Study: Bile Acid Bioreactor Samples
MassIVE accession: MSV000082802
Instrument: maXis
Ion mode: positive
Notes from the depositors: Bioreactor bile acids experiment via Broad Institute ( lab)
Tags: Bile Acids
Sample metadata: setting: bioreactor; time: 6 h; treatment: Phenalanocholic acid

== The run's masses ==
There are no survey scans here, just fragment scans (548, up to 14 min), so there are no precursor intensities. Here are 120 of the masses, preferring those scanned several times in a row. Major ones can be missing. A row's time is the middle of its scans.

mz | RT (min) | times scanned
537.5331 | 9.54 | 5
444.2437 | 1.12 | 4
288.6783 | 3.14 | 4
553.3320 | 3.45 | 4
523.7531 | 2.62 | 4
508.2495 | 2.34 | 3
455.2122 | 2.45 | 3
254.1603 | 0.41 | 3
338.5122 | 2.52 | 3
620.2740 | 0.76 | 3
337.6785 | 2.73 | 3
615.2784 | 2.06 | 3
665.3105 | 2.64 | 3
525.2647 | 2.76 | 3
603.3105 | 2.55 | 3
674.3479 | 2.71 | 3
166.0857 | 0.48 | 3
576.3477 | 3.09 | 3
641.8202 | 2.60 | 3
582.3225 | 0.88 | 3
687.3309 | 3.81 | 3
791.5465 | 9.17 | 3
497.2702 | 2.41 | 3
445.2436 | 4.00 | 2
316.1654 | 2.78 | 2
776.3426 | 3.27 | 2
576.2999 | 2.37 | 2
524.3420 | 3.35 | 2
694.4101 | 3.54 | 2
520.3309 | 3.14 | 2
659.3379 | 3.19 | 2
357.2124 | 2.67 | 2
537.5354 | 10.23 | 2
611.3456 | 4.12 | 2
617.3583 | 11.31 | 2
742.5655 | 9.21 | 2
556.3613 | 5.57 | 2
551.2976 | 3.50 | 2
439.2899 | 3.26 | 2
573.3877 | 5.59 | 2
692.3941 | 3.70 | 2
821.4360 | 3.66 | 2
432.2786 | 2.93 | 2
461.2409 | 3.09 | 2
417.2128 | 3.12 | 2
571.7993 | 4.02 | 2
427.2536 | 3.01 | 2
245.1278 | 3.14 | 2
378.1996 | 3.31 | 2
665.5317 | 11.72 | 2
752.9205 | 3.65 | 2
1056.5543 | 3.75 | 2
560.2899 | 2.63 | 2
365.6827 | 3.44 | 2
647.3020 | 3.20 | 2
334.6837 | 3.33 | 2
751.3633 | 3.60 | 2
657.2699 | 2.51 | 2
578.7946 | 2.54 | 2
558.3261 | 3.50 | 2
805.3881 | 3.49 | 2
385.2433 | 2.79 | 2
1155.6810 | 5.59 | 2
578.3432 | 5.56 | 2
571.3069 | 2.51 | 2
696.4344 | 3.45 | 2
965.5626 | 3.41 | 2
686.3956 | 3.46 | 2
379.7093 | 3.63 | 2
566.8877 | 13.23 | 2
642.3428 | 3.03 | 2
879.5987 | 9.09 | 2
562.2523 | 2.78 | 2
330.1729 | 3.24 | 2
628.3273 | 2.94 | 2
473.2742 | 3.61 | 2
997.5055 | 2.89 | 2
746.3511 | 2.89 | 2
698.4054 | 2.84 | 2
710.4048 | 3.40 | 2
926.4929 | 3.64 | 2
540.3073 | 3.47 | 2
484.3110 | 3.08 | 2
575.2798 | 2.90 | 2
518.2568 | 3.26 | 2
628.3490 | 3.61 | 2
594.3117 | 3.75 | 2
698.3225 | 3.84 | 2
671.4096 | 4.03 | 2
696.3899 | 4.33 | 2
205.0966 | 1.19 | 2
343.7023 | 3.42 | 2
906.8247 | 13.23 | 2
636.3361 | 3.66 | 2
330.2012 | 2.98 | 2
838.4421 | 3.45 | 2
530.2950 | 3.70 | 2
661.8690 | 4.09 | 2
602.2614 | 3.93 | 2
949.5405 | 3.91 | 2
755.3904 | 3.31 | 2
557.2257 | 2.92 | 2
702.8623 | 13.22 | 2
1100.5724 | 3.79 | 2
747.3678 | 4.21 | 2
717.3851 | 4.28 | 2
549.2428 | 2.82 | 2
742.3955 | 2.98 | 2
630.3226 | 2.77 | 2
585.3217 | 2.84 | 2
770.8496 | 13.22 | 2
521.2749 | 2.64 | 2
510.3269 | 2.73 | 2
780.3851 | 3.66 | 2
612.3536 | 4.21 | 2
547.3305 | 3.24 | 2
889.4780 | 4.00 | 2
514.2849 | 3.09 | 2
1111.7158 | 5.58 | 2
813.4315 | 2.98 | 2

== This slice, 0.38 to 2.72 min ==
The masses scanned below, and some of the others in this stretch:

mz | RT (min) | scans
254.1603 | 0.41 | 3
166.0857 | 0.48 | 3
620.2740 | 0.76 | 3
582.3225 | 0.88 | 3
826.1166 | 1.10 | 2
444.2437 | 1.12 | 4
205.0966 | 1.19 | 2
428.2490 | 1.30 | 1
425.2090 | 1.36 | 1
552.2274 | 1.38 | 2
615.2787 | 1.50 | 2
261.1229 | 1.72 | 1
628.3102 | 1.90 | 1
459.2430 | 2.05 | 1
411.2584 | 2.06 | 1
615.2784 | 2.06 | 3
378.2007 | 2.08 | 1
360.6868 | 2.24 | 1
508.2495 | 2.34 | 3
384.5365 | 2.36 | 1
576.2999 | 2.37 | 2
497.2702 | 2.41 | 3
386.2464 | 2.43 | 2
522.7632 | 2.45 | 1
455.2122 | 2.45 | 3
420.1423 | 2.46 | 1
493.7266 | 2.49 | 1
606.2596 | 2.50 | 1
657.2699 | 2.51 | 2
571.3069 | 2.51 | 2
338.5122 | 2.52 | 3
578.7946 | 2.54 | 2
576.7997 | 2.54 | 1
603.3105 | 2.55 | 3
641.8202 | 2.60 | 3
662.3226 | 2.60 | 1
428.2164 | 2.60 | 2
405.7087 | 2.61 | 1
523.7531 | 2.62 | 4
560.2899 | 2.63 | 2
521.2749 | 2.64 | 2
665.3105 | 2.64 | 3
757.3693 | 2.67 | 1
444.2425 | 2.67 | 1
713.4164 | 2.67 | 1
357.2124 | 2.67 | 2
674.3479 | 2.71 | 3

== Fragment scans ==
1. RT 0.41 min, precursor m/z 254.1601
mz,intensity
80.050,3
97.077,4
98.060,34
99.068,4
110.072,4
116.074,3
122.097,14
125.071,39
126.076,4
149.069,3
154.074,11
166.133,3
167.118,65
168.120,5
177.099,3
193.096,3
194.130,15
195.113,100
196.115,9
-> Assigned ions: 195.113 C10H15N2O2+, 167.118 C9H15N2O+. [M+H]+ of C11H19N5O2; a weak lead is Verpacamide A, NC(N)=NCCCC1NC(=O)C2CCCN2C1=O or something close to it. Confidence 0.67.

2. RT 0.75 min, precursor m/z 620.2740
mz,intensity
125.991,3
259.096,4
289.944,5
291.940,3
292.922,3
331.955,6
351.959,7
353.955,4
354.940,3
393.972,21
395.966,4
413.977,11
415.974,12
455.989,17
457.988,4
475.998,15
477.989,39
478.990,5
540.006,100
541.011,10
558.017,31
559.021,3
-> Best ion formula, uncertain: C25H42N5O13+. A better scan would help confirm this. Some main peaks are unassigned, so the spectrum may be mixed.

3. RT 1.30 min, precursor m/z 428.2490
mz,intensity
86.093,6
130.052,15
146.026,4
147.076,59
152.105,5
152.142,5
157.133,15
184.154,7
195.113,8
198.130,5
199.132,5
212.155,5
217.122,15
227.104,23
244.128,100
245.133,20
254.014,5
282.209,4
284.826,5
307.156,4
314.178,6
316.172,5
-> C19H34N5O6+; most likely C19H33N5O6 as [M+H]+. No structure assigned. A better scan would help confirm this. Confidence 0.93.
Ranked candidates for C19H33N5O6 [M+H]+: CCC(C)C(NC(=O)C(C)N)C(=O)N1CCCC1C(=O)NC(CCC(N)=O)C(=O)O (in silico): 0.12 | CC(C)CC(NC(=O)C(C)N)C(=O)N1CCCC1C(=O)NC(CCC(N)=O)C(=O)O (in silico): 0.08 | none of these: 0.80

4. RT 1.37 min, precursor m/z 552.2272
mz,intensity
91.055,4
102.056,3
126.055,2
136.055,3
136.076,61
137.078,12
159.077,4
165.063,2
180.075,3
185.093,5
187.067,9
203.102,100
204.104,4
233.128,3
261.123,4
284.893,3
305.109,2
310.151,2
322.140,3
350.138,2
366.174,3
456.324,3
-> Fragment formulas: 261.123 C14H17N2O3+, 203.102 C8H15N2O4+, 185.093 C8H13N2O3+, 159.077 C6H11N2O3+, 136.076 C8H10NO+. [M+H]+ of C24H33N5O10; a weak lead is CC(NC(=O)C(N)CC(=O)O)C(=O)NC(Cc1ccc(O)cc1)C(=O)N1CCCC1C(=O)NC(CO)C(=O)O or something close to it. Confidence 0.54.

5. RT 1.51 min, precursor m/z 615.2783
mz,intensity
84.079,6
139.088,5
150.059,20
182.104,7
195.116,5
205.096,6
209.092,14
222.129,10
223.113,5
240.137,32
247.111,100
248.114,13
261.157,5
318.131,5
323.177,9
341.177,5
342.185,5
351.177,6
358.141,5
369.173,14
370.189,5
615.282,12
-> C26H43N6O9S+; most likely C26H42N6O9S as [M+H]+. No structure assigned. A better scan would help confirm this. Confidence 0.87.

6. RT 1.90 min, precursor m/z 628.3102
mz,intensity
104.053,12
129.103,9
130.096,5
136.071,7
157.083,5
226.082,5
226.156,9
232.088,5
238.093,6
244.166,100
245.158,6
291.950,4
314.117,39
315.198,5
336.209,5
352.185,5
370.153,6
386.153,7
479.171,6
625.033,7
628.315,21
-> C27H46N7O8S+; most likely C27H45N7O8S as [M+H]+. No structure assigned. A better scan would help confirm this. Confidence 0.86.
Ranked candidates for C27H45N7O8S [M+H]+: CSCCC(NC(=O)C(C)NC(=O)C1CCC(=O)N1)C(=O)NC(C)C(=O)N1CCCC1C(=O)NC(CCCCN)C(=O)O (in silico): 0.16 | none of these: 0.84

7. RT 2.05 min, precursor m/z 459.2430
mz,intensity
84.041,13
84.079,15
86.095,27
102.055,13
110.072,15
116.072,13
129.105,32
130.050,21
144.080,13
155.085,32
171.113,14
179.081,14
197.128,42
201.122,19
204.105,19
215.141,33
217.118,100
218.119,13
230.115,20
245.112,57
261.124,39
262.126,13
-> Low-mass fragments fit 116.072 C5H10NO2+, 102.055 C4H8NO2+, 86.095 C5H12N+, 84.079 C5H10N+. Often a marker: 86.095 (leucine or isoleucine immonium), 84.079 (lysine or pipecolate immonium); isomers are possible.

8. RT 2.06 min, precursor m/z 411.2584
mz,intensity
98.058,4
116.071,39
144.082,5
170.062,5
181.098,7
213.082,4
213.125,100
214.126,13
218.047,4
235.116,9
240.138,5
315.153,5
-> [M+H]+ of C20H34N4O5; probably CC(C)C(N)C(=O)NC(C(=O)N1CCCC1C(=O)N1CCCC1C(=O)O)C(C)C or a near isomer. Confidence 0.75.

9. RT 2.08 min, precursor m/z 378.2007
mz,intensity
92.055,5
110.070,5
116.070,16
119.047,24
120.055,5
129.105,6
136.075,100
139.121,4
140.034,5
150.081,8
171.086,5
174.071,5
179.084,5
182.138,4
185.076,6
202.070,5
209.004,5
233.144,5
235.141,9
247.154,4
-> Assigned ions: 179.084 C14H11+, 136.075 C8H10NO+, 116.070 C5H10NO2+. [M+H]+ of C19H27N3O5; probably Tyr-Val-Pro, CC(C)C(NC(=O)C(N)Cc1ccc(O)cc1)C(=O)N1CCCC1C(=O)O or a near isomer. Confidence 0.73. Class: Carboxylic acids and derivatives.

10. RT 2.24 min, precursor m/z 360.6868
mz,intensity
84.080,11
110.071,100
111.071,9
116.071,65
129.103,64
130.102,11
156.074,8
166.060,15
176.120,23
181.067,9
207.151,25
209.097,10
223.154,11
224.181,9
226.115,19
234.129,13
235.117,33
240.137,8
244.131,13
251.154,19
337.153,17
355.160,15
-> Low-mass fragments fit 116.071 C5H10NO2+, 84.080 C5H10N+.

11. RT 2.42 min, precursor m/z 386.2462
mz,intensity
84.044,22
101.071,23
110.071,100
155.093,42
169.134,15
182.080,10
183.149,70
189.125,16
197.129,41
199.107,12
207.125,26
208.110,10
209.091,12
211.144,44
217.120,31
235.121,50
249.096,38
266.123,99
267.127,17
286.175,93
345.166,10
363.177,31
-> Low-mass fragments fit 101.071 C4H9N2O+.

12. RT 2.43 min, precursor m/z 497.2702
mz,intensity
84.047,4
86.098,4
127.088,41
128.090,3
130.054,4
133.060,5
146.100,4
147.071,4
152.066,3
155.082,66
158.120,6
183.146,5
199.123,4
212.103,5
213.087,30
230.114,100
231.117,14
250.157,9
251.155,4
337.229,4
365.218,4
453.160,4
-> Peaks explained: 230.114 C9H16N3O4+, 155.082 C7H11N2O2+, 133.060 C4H9N2O3+, 127.088 C6H11N2O+. [M+H]+ of C22H36N6O7; a weak lead is CCC(C)C(NC(=O)C1CCCN1C(=O)CN)C(=O)N1CCCC1C(=O)NC(CC(N)=O)C(=O)O or something close to it. Confidence 0.52. Class: Polypeptides.

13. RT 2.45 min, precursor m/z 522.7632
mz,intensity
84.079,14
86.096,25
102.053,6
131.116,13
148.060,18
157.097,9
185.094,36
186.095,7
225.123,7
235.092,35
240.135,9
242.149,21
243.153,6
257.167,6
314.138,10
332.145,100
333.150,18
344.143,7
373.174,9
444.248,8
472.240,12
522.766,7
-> Low-mass fragments fit 102.053 C4H8NO2+, 86.096 C5H12N+, 84.079 C5H10N+. Often a marker: 86.096 (leucine or isoleucine immonium); isomers are possible.

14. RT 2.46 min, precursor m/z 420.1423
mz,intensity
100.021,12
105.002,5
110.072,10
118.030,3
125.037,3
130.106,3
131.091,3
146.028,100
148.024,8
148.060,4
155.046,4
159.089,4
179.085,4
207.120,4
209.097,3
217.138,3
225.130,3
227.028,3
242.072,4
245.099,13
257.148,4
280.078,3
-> Fragment formulas: 146.028 C5H8NO2S+, 100.021 C4H6NS+. C16H26N3O8S+; most likely C16H25N3O8S as [M+H]+. No structure assigned. Confidence 0.74.

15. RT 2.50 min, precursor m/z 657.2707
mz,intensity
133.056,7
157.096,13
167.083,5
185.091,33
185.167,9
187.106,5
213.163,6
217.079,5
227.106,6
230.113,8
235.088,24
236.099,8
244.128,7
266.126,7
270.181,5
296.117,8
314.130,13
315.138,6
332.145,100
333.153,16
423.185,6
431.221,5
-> Peaks explained: 236.099 C6H14N5O5+, 235.088 C15H11N2O+, 157.096 C7H13N2O2+. C27H41N6O13+; most likely C27H40N6O13 as [M+H]+. No structure assigned. Confidence 0.89.
Ranked candidates for C27H40N6O13 [M+H]+: CC(C)C(NC(=O)C(CC(=O)O)NC(=O)C1CCC(=O)N1)C(=O)N1CCCC1C(=O)NC(CO)C(=O)NC(CCC(=O)O)C(=O)O (in silico): 0.22 | none of these: 0.78

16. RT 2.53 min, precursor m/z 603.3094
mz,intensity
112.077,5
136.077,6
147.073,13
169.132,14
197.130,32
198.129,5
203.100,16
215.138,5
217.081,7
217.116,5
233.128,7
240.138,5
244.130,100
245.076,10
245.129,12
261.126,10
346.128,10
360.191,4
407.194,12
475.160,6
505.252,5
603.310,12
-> Assigned product ions: 245.129 C14H17N2O2+, 244.130 C10H18N3O4+, 233.128 C13H17N2O2+. [M+H]+ of C29H42N6O8; probably CC(C)C(N)C(=O)N1CCCC1C(=O)NC(Cc1ccc(O)cc1)C(=O)N1CCCC1C(=O)NC(CCC(N)=O)C(=O)O or a near isomer. Confidence 0.73.

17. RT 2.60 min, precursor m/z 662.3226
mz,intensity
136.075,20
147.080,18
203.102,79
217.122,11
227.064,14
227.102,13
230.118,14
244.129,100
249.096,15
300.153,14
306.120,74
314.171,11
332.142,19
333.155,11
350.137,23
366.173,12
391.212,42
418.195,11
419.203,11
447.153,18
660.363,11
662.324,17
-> C29H44N9O9+; most likely C29H43N9O9 as [M+H]+. No structure assigned. A better scan would help confirm this. Confidence 0.90.
Ranked candidates for C29H43N9O9 [M+H]+: CC(C)CC(NC(=O)CNC(=O)C(Cc1cnc[nH]1)NC(=O)C1CCC(=O)N1)C(=O)N1CCCC1C(=O)NC(CCC(N)=O)C(=O)O (in silico): 0.09 | CCC(C)C(NC(=O)CNC(=O)C(Cc1cnc[nH]1)NC(=O)C1CCC(=O)N1)C(=O)N1CCCC1C(=O)NC(CCC(N)=O)C(=O)O (in silico): 0.07 | none of these: 0.84

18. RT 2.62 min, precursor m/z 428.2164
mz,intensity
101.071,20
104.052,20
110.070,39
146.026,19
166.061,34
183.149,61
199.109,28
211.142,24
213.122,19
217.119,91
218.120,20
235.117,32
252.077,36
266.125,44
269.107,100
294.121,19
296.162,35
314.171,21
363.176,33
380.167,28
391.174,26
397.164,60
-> Low-mass fragments fit 101.071 C4H9N2O+.

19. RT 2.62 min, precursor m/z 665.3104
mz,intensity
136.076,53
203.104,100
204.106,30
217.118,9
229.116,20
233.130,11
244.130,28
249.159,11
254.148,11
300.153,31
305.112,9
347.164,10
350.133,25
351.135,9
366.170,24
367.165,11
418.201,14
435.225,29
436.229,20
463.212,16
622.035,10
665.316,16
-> Fragment formulas: 366.170 C22H24NO4+, 249.159 C14H21N2O2+, 136.076 C8H10NO+. C30H45N6O11+; most likely C30H44N6O11 as [M+H]+. No structure assigned. Confidence 0.75.

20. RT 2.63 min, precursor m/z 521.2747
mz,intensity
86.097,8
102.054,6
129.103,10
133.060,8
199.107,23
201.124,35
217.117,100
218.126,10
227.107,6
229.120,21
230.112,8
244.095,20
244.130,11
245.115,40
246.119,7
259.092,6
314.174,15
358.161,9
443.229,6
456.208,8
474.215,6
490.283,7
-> Low-mass fragments fit 102.054 C4H8NO2+, 86.097 C5H12N+.

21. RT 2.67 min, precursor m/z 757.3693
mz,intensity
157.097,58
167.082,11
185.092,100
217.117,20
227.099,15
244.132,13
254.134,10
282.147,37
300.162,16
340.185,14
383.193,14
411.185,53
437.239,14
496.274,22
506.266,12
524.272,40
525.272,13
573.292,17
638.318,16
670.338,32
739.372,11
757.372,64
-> C32H53N8O13+; most likely C32H52N8O13 as [M+H]+. No structure assigned. A better scan would help confirm this. Confidence 0.74.

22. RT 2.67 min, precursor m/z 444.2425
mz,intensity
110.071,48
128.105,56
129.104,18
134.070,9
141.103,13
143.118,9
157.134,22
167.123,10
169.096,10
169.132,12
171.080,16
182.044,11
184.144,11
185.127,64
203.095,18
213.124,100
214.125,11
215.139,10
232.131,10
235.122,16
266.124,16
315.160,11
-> Low-mass fragments fit 129.104 C6H13N2O+.

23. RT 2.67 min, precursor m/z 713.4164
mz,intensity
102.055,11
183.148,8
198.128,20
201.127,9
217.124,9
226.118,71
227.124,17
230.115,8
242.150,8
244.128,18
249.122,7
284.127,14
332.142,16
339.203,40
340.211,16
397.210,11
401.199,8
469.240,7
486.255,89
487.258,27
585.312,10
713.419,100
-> Best ion formula, uncertain: C32H57N8O10+. A better scan would help confirm this. Confidence 0.87.

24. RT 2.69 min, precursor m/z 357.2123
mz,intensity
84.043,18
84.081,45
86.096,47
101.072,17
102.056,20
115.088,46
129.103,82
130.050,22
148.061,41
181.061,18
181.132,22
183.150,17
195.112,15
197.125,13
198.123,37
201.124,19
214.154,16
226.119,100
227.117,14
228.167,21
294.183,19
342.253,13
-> Losses from the precursor: C5H7NO3 to 228.167. Peaks explained: 226.119 C10H16N3O3+, 129.103 C6H13N2O+, 115.088 C5H11N2O+, 86.096 C5H12N+. C16H29N4O5+; most likely C16H28N4O5 as [M+H]+. No structure assigned. Confidence 0.82.

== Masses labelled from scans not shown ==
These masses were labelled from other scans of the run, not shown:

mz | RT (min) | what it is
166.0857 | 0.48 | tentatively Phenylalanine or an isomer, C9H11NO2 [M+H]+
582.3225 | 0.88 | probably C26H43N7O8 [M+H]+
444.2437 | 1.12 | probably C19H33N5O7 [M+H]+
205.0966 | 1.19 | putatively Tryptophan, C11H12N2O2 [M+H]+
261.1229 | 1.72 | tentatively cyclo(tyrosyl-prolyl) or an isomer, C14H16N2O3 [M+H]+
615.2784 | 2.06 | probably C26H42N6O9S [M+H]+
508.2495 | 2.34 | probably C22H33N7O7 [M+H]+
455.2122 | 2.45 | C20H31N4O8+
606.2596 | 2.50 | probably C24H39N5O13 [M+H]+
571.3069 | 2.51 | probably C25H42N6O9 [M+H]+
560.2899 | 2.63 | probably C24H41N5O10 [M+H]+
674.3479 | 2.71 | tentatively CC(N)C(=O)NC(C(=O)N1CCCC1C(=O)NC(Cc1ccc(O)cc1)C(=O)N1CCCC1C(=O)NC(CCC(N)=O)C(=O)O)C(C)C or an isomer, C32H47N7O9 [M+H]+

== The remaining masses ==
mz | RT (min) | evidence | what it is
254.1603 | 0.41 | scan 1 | tentatively Verpacamide A or an isomer, C11H19N5O2 [M+H]+
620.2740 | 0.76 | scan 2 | tentatively C25H42N5O13+ (the spectrum may be mixed)
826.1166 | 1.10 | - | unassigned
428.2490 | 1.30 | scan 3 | probably C19H33N5O6 [M+H]+
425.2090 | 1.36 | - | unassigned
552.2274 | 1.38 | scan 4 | tentatively CC(NC(=O)C(N)CC(=O)O)C(=O)NC(Cc1ccc(O)cc1)C(=O)N1CCCC1C(=O)NC(CO)C(=O)O or an isomer, C24H33N5O10 [M+H]+
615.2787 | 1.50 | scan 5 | probably C26H42N6O9S [M+H]+
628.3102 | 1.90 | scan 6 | probably C27H45N7O8S [M+H]+
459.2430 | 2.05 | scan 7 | unassigned
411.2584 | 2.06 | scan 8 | likely CC(C)C(N)C(=O)NC(C(=O)N1CCCC1C(=O)N1CCCC1C(=O)O)C(C)C or an isomer, C20H34N4O5 [M+H]+
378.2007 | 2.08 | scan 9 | likely Tyr-Val-Pro or an isomer, C19H27N3O5 [M+H]+
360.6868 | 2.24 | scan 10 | unassigned
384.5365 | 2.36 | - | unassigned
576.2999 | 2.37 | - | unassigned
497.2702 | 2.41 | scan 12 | tentatively CCC(C)C(NC(=O)C1CCCN1C(=O)CN)C(=O)N1CCCC1C(=O)NC(CC(N)=O)C(=O)O or an isomer, C22H36N6O7 [M+H]+
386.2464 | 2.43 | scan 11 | unassigned
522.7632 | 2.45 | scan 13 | unassigned
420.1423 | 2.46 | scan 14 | probably C16H25N3O8S [M+H]+
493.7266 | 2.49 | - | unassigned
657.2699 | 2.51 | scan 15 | probably C27H40N6O13 [M+H]+
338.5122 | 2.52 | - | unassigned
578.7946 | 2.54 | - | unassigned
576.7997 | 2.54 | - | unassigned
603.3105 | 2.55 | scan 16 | likely CC(C)C(N)C(=O)N1CCCC1C(=O)NC(Cc1ccc(O)cc1)C(=O)N1CCCC1C(=O)NC(CCC(N)=O)C(=O)O or an isomer, C29H42N6O8 [M+H]+
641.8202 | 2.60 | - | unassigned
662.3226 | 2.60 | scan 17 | probably C29H43N9O9 [M+H]+
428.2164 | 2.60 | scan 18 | unassigned
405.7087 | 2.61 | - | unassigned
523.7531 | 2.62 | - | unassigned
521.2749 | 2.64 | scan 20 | unassigned
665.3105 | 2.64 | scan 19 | probably C30H44N6O11 [M+H]+
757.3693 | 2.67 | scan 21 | probably C32H52N8O13 [M+H]+
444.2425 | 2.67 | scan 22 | unassigned
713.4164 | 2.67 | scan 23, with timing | probably [2M+H]+ of the molecule that gives 357.2124 (C16H28N4O5)
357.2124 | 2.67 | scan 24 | probably C16H28N4O5 [M+H]+

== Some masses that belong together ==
- At 2.67 min, 2 masses probably come from one molecule, C16H28N4O5: 357.2124 [M+H]+ and 713.4164 [2M+H]+.